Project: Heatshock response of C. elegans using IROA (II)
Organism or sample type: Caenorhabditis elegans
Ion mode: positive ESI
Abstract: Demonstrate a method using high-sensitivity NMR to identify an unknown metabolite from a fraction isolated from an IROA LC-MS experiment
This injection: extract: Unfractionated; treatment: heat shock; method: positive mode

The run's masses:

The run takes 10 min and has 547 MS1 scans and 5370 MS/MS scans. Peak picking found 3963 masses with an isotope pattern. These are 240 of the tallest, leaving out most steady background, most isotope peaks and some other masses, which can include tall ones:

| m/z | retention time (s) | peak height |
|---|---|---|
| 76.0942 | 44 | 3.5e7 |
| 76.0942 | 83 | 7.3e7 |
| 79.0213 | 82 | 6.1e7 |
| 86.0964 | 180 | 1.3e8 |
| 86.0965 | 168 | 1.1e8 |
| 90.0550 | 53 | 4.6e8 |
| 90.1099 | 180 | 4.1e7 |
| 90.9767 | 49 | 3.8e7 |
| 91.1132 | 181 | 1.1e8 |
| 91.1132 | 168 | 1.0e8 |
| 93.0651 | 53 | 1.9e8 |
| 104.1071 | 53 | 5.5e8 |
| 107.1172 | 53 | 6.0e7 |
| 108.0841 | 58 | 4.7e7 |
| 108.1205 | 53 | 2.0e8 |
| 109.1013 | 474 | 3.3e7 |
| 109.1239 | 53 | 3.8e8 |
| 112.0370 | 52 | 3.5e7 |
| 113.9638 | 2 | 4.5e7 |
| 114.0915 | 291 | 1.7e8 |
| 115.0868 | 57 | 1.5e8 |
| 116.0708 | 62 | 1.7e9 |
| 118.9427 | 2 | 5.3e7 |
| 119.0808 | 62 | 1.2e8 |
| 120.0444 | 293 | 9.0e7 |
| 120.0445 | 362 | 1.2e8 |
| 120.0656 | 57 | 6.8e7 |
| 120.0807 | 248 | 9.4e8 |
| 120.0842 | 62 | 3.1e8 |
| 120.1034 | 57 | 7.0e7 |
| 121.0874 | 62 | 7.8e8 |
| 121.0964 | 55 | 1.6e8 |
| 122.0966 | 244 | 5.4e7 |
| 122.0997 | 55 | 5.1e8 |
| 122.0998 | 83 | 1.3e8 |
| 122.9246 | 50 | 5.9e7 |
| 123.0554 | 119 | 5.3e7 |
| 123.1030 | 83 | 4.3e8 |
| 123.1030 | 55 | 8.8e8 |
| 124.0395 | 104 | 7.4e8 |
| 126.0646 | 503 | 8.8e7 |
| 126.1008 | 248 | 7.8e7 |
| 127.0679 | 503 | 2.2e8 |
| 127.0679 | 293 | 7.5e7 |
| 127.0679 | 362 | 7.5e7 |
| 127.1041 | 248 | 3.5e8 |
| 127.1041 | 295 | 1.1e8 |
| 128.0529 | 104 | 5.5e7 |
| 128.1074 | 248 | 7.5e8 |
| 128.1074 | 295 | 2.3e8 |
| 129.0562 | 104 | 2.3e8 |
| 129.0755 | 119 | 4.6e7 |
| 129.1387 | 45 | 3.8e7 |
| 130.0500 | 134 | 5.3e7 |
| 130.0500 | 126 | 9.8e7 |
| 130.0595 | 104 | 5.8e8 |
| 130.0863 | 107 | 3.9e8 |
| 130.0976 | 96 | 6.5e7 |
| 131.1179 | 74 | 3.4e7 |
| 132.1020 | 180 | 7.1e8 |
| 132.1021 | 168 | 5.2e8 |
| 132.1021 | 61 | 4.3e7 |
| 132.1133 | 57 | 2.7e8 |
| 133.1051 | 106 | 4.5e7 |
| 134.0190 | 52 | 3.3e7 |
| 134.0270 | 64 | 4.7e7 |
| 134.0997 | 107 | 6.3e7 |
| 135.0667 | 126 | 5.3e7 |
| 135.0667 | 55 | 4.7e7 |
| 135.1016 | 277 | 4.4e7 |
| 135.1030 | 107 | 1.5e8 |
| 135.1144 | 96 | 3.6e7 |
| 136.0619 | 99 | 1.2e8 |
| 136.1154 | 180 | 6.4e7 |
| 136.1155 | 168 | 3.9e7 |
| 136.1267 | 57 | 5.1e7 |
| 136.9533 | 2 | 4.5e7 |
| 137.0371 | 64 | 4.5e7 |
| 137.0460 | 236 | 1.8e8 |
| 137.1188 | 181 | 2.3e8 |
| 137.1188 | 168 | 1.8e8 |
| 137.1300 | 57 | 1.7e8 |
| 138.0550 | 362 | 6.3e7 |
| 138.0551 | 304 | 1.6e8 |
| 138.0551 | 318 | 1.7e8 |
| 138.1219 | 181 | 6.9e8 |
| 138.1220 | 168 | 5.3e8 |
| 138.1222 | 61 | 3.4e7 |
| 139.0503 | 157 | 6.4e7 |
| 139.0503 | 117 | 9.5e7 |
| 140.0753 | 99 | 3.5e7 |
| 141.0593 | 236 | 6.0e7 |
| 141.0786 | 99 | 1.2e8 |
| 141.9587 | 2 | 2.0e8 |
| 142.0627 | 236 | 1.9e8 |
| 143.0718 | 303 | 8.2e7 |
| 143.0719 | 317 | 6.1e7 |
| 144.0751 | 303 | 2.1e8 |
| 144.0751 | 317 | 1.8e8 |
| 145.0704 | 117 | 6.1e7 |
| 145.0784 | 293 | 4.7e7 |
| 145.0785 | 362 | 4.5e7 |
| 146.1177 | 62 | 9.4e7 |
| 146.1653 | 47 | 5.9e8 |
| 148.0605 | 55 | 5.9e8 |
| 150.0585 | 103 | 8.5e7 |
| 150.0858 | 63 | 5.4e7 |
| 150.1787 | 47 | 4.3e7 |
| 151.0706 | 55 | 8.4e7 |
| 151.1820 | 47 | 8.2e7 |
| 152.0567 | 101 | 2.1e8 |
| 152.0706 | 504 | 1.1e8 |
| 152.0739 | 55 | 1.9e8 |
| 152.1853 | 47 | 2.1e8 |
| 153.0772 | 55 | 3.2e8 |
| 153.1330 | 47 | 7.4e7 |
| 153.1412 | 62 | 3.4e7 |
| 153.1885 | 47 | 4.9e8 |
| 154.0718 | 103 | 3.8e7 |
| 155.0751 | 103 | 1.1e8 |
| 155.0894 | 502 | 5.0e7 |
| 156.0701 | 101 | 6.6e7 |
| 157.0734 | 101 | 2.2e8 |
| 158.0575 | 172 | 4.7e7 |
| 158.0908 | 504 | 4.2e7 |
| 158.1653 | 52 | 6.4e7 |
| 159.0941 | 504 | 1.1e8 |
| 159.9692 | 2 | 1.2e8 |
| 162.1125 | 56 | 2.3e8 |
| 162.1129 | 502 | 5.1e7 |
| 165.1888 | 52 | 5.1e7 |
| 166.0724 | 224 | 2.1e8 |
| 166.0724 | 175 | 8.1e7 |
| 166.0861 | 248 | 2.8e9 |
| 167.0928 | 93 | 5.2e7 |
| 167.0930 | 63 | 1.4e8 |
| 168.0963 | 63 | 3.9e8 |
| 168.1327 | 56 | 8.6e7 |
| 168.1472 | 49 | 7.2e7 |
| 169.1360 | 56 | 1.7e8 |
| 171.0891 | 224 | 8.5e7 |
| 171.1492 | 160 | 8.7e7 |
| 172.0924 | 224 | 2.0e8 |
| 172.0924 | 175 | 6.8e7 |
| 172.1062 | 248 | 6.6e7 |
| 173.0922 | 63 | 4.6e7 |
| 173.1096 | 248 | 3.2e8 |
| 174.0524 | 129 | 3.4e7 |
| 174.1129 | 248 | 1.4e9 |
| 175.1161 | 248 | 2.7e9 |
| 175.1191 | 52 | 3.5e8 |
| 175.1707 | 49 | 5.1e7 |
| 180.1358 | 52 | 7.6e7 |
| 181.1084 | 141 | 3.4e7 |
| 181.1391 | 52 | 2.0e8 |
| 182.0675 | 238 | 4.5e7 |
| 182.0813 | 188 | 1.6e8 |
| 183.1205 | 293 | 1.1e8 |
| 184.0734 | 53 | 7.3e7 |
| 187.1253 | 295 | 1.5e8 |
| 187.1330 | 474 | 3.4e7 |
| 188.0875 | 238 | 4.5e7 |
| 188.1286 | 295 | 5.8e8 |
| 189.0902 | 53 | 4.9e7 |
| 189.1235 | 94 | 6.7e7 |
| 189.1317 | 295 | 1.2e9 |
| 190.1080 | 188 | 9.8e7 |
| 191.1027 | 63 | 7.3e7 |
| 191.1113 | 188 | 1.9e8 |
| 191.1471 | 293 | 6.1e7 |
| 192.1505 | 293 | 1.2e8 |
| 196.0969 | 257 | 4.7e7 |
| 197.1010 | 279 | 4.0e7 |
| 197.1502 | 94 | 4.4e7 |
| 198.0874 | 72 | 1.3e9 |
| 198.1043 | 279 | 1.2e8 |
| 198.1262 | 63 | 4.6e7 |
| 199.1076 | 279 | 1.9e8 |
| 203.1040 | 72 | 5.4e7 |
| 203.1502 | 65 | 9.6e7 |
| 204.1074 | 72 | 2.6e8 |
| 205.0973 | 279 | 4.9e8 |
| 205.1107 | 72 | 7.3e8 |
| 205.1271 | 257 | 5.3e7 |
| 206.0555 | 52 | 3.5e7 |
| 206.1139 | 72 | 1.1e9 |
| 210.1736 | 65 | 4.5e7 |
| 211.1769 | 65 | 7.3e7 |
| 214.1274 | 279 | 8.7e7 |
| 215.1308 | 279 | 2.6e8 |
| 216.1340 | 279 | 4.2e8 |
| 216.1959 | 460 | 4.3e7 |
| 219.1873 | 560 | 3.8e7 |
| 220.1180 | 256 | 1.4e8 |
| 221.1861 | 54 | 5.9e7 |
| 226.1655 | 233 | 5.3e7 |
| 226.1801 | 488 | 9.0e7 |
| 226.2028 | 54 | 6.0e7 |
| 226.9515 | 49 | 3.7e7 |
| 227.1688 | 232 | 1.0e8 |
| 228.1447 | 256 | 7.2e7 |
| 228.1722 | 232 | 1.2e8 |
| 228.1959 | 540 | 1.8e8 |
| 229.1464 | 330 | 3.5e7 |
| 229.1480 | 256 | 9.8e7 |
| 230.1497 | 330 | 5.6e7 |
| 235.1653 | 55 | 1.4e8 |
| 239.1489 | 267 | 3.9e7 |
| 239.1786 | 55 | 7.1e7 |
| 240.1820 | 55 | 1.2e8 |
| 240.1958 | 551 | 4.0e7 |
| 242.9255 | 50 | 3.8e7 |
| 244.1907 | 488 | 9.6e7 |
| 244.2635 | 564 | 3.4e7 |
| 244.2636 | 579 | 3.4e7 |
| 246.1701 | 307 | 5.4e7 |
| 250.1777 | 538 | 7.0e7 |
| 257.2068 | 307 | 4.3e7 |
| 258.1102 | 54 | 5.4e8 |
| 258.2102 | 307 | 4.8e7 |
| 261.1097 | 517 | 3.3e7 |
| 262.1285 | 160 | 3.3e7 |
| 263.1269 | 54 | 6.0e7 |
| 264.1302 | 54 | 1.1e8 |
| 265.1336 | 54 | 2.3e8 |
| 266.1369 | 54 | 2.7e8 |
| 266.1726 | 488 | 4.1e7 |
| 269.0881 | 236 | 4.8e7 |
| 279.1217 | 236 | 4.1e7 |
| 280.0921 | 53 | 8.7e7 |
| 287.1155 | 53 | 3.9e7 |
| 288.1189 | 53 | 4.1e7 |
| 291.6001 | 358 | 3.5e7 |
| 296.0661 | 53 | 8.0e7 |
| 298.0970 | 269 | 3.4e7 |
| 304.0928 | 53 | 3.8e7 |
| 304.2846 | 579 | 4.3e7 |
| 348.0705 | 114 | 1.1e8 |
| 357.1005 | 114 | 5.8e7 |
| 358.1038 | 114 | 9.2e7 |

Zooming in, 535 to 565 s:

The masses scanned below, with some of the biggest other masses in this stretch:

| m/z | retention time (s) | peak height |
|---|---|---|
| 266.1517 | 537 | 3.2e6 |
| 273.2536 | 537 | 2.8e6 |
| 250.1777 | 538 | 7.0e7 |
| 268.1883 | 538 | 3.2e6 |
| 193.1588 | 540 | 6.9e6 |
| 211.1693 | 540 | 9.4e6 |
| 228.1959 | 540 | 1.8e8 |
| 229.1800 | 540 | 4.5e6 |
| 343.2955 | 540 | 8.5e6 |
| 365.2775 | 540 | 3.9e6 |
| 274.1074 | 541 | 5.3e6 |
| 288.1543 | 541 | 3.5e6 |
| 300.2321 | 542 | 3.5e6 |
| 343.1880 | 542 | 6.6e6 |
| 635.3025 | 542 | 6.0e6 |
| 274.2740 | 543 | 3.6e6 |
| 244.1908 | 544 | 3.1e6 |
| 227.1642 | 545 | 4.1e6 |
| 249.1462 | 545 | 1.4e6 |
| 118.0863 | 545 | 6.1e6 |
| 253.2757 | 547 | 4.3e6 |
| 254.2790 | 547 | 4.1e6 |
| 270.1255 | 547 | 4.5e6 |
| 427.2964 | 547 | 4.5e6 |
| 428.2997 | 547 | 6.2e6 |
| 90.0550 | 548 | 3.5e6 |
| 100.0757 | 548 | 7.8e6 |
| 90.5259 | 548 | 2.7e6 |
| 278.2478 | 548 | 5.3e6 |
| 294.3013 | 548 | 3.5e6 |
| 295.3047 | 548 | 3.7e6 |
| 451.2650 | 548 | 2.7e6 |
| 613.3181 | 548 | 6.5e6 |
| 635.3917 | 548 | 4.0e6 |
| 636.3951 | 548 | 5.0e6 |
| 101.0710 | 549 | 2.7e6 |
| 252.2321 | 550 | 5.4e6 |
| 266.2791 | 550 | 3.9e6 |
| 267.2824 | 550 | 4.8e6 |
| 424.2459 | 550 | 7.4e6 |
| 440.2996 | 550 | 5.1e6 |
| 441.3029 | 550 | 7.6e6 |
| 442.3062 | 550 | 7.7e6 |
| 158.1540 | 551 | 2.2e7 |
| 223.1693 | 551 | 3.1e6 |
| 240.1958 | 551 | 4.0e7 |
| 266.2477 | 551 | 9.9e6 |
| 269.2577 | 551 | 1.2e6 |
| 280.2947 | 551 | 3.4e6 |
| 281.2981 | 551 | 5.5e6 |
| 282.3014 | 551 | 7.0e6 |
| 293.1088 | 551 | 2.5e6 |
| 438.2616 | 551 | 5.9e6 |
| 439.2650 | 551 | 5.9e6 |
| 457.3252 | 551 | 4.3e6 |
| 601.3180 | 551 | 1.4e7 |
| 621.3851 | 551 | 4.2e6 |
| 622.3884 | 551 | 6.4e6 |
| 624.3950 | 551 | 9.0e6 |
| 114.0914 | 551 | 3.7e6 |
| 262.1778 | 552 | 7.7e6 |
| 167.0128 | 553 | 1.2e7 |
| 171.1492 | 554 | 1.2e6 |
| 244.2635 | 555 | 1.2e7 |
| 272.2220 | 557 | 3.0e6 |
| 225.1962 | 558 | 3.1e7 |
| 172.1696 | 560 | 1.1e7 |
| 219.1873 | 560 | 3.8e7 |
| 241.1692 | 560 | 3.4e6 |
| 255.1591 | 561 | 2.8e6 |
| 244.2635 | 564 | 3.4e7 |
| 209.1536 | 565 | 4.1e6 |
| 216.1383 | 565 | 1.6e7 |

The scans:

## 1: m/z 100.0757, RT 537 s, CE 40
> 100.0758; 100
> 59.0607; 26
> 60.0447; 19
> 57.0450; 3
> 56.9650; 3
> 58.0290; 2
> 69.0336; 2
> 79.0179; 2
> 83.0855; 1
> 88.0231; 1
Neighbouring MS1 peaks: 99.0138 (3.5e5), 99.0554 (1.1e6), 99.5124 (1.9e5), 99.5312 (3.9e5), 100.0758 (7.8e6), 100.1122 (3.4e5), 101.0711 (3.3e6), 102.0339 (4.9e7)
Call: Fragments: 60.0447 C2H6NO+, 58.0290 C2H4NO+. Ion formula C5H10NO+; adduct and structure open.

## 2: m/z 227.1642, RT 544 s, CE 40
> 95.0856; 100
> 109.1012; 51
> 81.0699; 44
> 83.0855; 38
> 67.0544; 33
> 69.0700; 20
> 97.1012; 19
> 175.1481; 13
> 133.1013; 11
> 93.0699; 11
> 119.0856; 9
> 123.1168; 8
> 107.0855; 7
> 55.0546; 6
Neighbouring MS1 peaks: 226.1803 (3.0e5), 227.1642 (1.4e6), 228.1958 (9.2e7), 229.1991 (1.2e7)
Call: Fragments: 109.1012 C8H13+, 95.0856 C7H11+, 81.0699 C6H9+. Ion formula C13H23O3+; adduct and structure open.

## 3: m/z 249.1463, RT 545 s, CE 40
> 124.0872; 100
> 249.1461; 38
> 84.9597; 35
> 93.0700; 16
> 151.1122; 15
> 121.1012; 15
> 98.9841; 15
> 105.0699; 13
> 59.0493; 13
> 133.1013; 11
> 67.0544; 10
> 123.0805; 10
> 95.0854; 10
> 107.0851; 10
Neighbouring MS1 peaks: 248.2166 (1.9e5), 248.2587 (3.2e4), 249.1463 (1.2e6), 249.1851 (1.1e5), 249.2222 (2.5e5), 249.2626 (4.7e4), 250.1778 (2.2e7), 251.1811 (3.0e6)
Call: Comes out with scan 2, and the two masses fit one molecule, C13H22O3, as [M+H]+ there and [M+Na]+ here. The ion is then C13H22NaO3+.

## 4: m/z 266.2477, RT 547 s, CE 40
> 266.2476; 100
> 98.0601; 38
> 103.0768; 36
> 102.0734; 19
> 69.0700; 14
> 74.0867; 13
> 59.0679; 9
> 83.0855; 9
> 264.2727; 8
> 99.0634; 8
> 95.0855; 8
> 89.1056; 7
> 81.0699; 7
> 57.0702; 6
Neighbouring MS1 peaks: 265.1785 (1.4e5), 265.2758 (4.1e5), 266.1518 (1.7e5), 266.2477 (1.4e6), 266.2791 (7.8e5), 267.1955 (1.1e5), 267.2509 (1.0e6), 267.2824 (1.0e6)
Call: Fragments with one fitting formula: 98.0601 C5H8NO+, 95.0855 C7H11+, 83.0855 C6H11+, 81.0699 C6H9+, 69.0700 C5H9+. No formula scored well. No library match.

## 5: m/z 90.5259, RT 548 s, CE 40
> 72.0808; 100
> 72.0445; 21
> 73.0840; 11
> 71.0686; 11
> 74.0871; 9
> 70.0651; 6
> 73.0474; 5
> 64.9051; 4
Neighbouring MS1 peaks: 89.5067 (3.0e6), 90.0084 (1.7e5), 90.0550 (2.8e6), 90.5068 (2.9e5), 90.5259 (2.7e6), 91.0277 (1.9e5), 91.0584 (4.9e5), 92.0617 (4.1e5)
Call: No formula scored well. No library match. The spectrum may be mixed.

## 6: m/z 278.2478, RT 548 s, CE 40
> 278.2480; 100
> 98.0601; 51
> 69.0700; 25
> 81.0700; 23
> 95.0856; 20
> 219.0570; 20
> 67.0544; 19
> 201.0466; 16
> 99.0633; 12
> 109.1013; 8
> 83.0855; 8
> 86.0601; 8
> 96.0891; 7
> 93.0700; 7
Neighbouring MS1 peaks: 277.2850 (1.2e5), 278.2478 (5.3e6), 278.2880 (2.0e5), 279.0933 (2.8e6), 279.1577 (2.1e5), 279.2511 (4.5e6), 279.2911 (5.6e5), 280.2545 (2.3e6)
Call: Fragments with one fitting formula: 98.0601 C5H8NO+, 95.0856 C7H11+, 81.0700 C6H9+, 69.0700 C5H9+, 67.0544 C5H7+. No formula scored well. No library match.

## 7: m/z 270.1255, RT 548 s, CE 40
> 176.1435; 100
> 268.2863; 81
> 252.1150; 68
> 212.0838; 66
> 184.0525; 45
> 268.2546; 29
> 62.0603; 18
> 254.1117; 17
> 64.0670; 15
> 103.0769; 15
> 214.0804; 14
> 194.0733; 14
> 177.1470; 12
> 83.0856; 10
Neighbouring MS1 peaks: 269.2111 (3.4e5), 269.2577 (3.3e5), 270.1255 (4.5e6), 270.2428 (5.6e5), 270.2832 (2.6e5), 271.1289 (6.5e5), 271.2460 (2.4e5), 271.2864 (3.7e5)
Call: Losses from the precursor: H2O to 252.1150. Fragments: 252.1150 C14H19ClNO+, 212.0838 C11H15ClNO+, 194.0733 C11H13ClN+, 184.0525 C9H11ClNO+, 176.1435 C12H18N+, 62.0603 C2H8NO+. Tentative composition C14H21ClNO2+.
Structure candidates for C14H20ClNO2 [M+H]+, most likely first:
- CCc1cccc(C)c1N(C(=O)CCl)C(C)CO 0.29
- something else 0.71

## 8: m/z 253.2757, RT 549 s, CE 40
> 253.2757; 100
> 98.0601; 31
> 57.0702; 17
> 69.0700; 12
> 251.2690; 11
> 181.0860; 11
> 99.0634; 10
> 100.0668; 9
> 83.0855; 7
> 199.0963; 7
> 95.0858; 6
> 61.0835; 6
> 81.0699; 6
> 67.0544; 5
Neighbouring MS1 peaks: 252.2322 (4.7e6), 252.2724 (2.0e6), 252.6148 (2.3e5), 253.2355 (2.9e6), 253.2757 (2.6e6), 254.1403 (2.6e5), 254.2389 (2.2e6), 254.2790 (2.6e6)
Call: No formula scored well. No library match. The spectrum may be mixed.

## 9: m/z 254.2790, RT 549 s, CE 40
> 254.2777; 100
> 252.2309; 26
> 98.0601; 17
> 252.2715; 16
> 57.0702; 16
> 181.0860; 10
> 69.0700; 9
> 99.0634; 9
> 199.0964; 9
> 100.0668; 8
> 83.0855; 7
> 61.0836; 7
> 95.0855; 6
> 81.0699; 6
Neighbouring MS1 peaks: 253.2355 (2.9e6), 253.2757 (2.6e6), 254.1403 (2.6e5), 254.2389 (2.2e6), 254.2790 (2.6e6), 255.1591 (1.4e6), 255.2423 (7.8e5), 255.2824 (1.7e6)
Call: No formula scored well. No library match. The spectrum may be mixed.

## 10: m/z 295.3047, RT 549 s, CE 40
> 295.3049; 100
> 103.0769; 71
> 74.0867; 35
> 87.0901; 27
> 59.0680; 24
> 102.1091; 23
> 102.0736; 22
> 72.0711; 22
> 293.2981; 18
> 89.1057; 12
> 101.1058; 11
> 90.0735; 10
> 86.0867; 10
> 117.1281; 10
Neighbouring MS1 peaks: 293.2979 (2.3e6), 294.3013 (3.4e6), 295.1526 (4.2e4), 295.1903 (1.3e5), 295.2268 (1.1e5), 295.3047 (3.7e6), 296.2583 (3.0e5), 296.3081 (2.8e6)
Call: No formula scored well. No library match.

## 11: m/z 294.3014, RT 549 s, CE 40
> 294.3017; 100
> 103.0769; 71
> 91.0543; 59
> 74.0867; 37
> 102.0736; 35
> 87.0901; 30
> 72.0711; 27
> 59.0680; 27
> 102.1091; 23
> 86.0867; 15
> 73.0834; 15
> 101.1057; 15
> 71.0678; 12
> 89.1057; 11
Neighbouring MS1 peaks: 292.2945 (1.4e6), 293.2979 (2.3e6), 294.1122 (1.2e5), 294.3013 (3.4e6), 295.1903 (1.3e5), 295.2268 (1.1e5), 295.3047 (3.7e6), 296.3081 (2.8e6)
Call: Fragments with one fitting formula: 91.0543 C7H7+. No formula scored well. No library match.

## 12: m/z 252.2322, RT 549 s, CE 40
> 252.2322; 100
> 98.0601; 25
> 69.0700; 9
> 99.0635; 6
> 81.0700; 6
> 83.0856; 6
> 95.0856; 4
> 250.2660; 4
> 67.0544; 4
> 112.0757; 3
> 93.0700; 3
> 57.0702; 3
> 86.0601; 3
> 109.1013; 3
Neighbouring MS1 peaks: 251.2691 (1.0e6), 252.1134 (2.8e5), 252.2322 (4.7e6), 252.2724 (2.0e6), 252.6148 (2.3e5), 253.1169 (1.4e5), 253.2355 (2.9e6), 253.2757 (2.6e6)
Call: Fragments with one fitting formula: 98.0601 C5H8NO+, 95.0856 C7H11+, 83.0856 C6H11+, 81.0700 C6H9+, 69.0700 C5H9+. No formula scored well. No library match.

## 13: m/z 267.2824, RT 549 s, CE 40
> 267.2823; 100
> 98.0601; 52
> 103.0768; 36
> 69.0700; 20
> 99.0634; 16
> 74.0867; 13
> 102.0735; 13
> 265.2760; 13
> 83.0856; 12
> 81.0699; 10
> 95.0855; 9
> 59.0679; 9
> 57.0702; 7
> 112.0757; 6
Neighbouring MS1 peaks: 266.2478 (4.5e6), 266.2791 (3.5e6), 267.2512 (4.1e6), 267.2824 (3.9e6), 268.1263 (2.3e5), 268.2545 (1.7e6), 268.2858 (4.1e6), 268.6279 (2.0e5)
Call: Fragments with one fitting formula: 57.0702 C4H9+. No formula scored well. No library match. The spectrum may be mixed.

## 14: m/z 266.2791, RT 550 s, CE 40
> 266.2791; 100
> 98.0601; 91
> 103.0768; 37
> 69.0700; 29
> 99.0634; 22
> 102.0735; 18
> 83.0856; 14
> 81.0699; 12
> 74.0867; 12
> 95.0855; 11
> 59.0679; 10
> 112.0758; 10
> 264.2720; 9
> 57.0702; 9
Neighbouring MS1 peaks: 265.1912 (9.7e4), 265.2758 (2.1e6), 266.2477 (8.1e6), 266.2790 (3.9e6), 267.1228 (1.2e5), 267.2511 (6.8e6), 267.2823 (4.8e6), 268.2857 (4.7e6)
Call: Fragments with one fitting formula: 57.0702 C4H9+. No formula scored well. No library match. The spectrum may be mixed.

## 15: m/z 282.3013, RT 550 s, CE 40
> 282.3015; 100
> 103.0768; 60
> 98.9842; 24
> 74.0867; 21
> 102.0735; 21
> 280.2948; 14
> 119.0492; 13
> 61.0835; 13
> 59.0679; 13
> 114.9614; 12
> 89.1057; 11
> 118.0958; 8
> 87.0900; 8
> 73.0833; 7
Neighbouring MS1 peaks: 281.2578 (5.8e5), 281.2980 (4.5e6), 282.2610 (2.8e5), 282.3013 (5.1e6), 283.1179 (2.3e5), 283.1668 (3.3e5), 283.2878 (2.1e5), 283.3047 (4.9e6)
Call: No formula scored well. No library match.

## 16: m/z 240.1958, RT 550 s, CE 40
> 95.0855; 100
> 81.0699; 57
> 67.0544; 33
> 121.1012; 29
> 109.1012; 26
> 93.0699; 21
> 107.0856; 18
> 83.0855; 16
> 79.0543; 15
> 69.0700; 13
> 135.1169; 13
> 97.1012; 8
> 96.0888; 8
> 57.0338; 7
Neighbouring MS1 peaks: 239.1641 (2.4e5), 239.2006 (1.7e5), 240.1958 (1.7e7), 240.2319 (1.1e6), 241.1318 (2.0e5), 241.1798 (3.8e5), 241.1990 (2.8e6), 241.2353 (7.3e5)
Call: Ion formula C14H26NO2+; adduct and structure open.

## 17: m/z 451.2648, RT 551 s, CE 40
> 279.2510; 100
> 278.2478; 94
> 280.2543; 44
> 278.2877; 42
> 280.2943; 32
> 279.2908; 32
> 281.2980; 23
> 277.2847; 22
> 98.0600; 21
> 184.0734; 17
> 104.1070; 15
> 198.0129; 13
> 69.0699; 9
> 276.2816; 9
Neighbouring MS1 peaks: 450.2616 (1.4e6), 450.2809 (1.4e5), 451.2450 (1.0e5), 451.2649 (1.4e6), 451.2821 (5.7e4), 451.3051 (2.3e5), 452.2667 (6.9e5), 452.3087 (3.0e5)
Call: Fragments with one fitting formula: 104.1070 C5H14NO+, 98.0600 C5H8NO+, 69.0699 C5H9+. No formula scored well. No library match.

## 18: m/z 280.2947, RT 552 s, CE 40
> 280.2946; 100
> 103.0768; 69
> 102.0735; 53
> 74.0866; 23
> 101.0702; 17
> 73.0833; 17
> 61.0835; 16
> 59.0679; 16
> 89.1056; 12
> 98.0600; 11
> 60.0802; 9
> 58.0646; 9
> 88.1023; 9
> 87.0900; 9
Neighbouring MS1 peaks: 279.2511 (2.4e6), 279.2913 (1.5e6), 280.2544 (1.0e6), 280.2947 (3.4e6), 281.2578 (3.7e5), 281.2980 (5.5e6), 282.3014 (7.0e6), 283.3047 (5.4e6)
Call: No formula scored well. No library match.

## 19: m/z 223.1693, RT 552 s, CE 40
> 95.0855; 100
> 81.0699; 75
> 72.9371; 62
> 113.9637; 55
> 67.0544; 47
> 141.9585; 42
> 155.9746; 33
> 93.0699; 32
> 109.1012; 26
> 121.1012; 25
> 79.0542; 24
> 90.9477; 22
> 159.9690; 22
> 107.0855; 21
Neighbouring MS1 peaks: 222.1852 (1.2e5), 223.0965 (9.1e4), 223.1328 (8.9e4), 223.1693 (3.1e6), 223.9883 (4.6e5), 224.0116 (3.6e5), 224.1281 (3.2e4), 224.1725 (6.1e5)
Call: Peaks explained: 121.1012 C9H13+, 109.1012 C8H13+, 95.0855 C7H11+, 93.0699 C7H9+, 81.0699 C6H9+, 67.0544 C5H7+. Likely formula C14H22O2 ([M+H]+, ion C14H23O2+).
Structure candidates for C14H22O2 [M+H]+, most likely first:
- 1-[2-(1-hydroxycyclohexyl)ethynyl]cyclohexan-1-ol, OC1(C#CC2(O)CCCCC2)CCCCC1 0.09
- 2-[2-(2-oxocyclohexyl)ethyl]cyclohexan-1-one, O=C1CCCCC1CCC1CCCCC1=O 0.03
- something else 0.88

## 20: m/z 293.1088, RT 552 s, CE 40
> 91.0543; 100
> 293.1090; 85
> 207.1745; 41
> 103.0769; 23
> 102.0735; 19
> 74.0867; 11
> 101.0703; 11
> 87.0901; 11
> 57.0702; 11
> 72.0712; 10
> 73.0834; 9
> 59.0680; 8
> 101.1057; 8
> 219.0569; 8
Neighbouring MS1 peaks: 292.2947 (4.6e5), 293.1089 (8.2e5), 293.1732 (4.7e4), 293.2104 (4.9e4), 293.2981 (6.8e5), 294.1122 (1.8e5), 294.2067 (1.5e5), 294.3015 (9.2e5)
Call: Tentative composition C19H18OP+.

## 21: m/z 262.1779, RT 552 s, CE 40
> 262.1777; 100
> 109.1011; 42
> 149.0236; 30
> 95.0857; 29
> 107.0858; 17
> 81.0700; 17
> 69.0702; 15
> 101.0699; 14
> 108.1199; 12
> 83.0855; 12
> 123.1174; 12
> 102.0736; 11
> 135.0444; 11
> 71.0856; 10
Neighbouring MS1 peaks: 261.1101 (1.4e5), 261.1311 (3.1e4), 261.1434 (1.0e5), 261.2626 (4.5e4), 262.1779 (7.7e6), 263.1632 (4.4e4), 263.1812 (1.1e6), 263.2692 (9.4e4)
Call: Ion formula C14H25NNaO2+; adduct and structure open. This ion alone may not settle the call.

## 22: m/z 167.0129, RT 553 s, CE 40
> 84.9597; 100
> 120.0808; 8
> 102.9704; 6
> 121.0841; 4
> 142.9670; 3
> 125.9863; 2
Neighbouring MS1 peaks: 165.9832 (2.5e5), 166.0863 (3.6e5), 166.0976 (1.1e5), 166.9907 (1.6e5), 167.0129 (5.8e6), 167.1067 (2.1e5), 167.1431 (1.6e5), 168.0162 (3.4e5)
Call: Likely calcium adduct ion: CaC5H7N2O2+.

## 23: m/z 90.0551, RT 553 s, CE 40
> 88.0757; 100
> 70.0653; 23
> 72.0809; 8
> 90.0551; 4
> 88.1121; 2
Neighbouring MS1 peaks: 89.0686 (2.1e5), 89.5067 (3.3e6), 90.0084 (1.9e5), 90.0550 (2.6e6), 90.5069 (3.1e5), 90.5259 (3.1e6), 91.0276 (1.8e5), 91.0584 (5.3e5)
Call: No formula scored well. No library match. The spectrum may be mixed.

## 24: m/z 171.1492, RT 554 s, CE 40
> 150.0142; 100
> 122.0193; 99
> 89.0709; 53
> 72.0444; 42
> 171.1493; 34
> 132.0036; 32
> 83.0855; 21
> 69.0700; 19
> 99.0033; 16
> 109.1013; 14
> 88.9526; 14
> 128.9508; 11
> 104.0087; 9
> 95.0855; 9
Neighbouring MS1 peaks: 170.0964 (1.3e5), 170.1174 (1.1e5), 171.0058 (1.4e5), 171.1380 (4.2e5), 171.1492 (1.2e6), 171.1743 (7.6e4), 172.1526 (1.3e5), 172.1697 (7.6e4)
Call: Assigned product ions: 89.0709 C3H9N2O+, 83.0855 C6H11+, 72.0444 C3H6NO+. Tentative composition C9H19N2O+. Much of the strong signal is not assigned to this ion.

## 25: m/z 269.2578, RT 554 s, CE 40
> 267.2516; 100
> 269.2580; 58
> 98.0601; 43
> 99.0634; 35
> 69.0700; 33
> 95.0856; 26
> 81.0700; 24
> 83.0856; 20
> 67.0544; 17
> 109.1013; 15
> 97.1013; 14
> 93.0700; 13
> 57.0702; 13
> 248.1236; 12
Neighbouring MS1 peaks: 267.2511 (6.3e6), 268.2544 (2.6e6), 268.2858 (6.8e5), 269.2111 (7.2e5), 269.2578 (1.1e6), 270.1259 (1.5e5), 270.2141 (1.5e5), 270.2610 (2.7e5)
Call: Fragments with one fitting formula: 98.0601 C5H8NO+, 95.0856 C7H11+, 83.0856 C6H11+, 81.0700 C6H9+, 69.0700 C5H9+. No formula scored well. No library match.

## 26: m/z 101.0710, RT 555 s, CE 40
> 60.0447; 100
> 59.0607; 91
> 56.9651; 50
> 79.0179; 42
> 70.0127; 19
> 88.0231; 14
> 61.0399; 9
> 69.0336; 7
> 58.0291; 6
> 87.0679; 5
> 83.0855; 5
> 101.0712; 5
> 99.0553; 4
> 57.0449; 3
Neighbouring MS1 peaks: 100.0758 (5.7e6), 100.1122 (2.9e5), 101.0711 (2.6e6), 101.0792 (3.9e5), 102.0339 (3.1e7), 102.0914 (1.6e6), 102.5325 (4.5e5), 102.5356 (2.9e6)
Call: Losses from the precursor: C2H2O to 59.0607. Fragment formulas: 60.0447 C2H6NO+, 59.0607 C2H7N2+, 58.0291 C2H4NO+. Tentative composition C4H9N2O+.

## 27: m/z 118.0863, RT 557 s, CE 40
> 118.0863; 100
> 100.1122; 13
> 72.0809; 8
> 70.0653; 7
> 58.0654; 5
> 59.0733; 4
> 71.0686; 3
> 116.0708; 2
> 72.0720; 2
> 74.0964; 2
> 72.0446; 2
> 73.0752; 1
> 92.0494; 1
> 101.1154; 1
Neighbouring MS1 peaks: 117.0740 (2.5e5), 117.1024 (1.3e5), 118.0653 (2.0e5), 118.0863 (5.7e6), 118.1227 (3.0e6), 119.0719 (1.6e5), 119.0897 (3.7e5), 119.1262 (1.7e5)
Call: Losses from the precursor: CO2 to 74.0964, CH2O2 to 72.0809, C2H6O to 72.0446, C2H4O2 to 58.0654. Fragments: 74.0964 C4H12N+, 72.0809 C4H10N+, 72.0446 C3H6NO+, 70.0653 C4H8N+, 58.0654 C3H8N+. Ion formula C5H12NO2+; adduct and structure open.

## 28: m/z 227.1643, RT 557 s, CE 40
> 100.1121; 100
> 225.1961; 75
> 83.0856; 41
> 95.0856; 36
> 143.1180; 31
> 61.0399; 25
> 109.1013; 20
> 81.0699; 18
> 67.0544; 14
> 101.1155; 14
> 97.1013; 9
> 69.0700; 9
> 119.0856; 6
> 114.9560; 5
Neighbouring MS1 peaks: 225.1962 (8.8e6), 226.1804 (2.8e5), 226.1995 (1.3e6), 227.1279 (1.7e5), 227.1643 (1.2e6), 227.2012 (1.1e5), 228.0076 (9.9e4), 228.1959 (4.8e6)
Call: Fragment formulas: 109.1013 C8H13+, 95.0856 C7H11+, 83.0856 C6H11+, 81.0699 C6H9+. Tentative composition C13H23O3+. Much of the strong signal is not assigned to this ion.

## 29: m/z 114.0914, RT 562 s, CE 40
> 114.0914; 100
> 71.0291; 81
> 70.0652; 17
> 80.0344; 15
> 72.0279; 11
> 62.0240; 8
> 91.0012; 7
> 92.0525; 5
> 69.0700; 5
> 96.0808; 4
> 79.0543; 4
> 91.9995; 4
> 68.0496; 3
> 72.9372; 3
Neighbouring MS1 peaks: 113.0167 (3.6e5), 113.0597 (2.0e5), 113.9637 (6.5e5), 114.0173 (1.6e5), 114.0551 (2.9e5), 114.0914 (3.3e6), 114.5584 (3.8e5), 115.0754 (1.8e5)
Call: Peaks explained: 96.0808 C6H10N+, 79.0543 C6H7+, 70.0652 C4H8N+, 69.0700 C5H9+. Likely formula C6H11NO ([M+H]+, ion C6H12NO+).

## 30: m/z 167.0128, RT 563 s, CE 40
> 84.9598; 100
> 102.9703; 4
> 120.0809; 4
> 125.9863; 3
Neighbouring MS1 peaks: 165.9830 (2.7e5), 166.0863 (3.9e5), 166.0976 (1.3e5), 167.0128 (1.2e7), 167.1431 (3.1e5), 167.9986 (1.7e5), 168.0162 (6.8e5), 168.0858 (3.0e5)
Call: Likely calcium adduct ion: CaC5H7N2O2+.

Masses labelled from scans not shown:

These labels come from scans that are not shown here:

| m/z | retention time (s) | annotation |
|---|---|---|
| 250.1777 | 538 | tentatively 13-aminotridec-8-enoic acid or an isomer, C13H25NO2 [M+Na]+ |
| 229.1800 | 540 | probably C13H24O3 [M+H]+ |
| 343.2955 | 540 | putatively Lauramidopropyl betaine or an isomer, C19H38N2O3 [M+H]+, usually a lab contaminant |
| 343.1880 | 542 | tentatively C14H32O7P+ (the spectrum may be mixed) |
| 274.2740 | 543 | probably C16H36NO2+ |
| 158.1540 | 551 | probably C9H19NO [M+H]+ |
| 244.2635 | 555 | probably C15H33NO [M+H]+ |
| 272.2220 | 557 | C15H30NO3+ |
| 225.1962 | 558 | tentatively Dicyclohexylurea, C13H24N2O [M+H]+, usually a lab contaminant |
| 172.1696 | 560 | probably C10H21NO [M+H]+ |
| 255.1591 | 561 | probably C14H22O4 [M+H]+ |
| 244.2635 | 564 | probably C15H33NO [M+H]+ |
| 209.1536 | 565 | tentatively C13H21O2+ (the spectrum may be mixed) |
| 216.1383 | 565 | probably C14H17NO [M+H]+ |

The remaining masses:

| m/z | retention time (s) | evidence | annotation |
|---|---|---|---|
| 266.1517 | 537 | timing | probably [M+K]+ of the molecule that gives 250.1777 (tentatively 13-aminotridec-8-enoic acid or an isomer) |
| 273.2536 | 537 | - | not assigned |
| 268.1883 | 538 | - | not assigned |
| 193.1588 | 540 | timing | probably [M+H-2H2O]+ of the molecule that gives 229.1800 (C13H24O3) |
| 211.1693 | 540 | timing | probably [M+H-H2O]+ of the molecule that gives 229.1800 (C13H24O3) |
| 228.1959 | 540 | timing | probably [M+H]+ of the molecule that gives 250.1777 (tentatively 13-aminotridec-8-enoic acid or an isomer) |
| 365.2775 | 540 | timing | probably [M+Na]+ of the molecule that gives 343.2955 (putatively Lauramidopropyl betaine or an isomer), usually a lab contaminant |
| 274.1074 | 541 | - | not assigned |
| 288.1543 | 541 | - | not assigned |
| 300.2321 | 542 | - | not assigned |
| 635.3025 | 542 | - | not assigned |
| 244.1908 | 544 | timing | probably [M+NH4]+ of the molecule that gives 227.1642 (C13H22O3) |
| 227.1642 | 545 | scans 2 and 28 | C13H23O3+, which with 249.1462 and 244.1908 fits [M+H]+ of C13H22O3 |
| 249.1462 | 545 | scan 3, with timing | probably [M+Na]+ of the molecule that gives 227.1642 (C13H22O3) |
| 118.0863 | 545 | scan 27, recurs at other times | C5H12NO2+ (perhaps background, or a peak's tail) |
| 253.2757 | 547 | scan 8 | not assigned |
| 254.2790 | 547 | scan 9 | not assigned |
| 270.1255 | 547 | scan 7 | tentatively C14H21ClNO2+ |
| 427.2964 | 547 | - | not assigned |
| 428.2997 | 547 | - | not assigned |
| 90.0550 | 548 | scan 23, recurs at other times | not assigned (perhaps background, or a peak's tail) |
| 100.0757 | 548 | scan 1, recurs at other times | probably C5H10NO+ (perhaps background, or a peak's tail) |
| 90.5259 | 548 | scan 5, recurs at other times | not assigned (perhaps background, or a peak's tail) |
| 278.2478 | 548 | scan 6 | not assigned |
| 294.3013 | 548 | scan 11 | not assigned |
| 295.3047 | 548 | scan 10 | not assigned |
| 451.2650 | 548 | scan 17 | not assigned |
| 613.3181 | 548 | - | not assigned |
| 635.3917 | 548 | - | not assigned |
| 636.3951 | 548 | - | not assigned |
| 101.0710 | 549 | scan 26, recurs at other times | tentatively C4H9N2O+ (perhaps background, or a peak's tail) |
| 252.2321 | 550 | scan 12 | not assigned |
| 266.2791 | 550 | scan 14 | not assigned |
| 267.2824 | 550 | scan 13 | not assigned |
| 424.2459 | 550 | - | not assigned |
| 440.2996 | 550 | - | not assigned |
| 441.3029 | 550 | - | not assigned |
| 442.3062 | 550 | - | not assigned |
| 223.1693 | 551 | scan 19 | probably C14H22O2 [M+H]+ |
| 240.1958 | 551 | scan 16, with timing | probably [M+NH4]+ of the molecule that gives 223.1693 (C14H22O2) |
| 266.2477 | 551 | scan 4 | not assigned |
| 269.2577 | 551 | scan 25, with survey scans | probably an isotope peak of 268.2544 |
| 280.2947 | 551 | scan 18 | not assigned |
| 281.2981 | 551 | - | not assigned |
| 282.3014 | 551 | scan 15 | not assigned |
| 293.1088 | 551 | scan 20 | tentatively C19H18OP+ |
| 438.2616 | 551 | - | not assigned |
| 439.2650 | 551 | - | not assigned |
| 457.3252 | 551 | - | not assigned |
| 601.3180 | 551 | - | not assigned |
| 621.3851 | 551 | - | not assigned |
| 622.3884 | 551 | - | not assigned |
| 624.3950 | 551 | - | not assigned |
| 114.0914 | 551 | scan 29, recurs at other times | probably C6H11NO [M+H]+ (perhaps background, or a peak's tail) |
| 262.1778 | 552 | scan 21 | probably C14H25NNaO2+ |
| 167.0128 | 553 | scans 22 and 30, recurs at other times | probably a calcium adduct ion (perhaps background, or a peak's tail) |
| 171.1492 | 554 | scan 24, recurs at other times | tentatively C9H19N2O+ (the spectrum may be mixed) (perhaps background, or a peak's tail) |
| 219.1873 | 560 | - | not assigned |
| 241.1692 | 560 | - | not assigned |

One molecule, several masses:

- At 538 s, 3 masses probably come from one molecule, tentatively 13-aminotridec-8-enoic acid or an isomer (C13H25NO2): 250.1777 [M+Na]+, 228.1959 [M+H]+ and 266.1517 [M+K]+.
- At 540 s, 2 masses probably come from one molecule, putatively Lauramidopropyl betaine or an isomer (C19H38N2O3), usually a lab contaminant: 343.2955 [M+H]+ and 365.2775 [M+Na]+.
- At 540 s, 3 masses probably come from one molecule, C13H24O3: 229.1800 [M+H]+, 211.1693 [M+H-H2O]+ and 193.1588 [M+H-2H2O]+.
- At 545 s, 3 masses probably come from one molecule, C13H22O3: 227.1642 [M+H]+, 249.1462 [M+Na]+ and 244.1908 [M+NH4]+.
- At 551 s, 2 masses probably come from one molecule, C14H22O2: 223.1693 [M+H]+ and 240.1958 [M+NH4]+.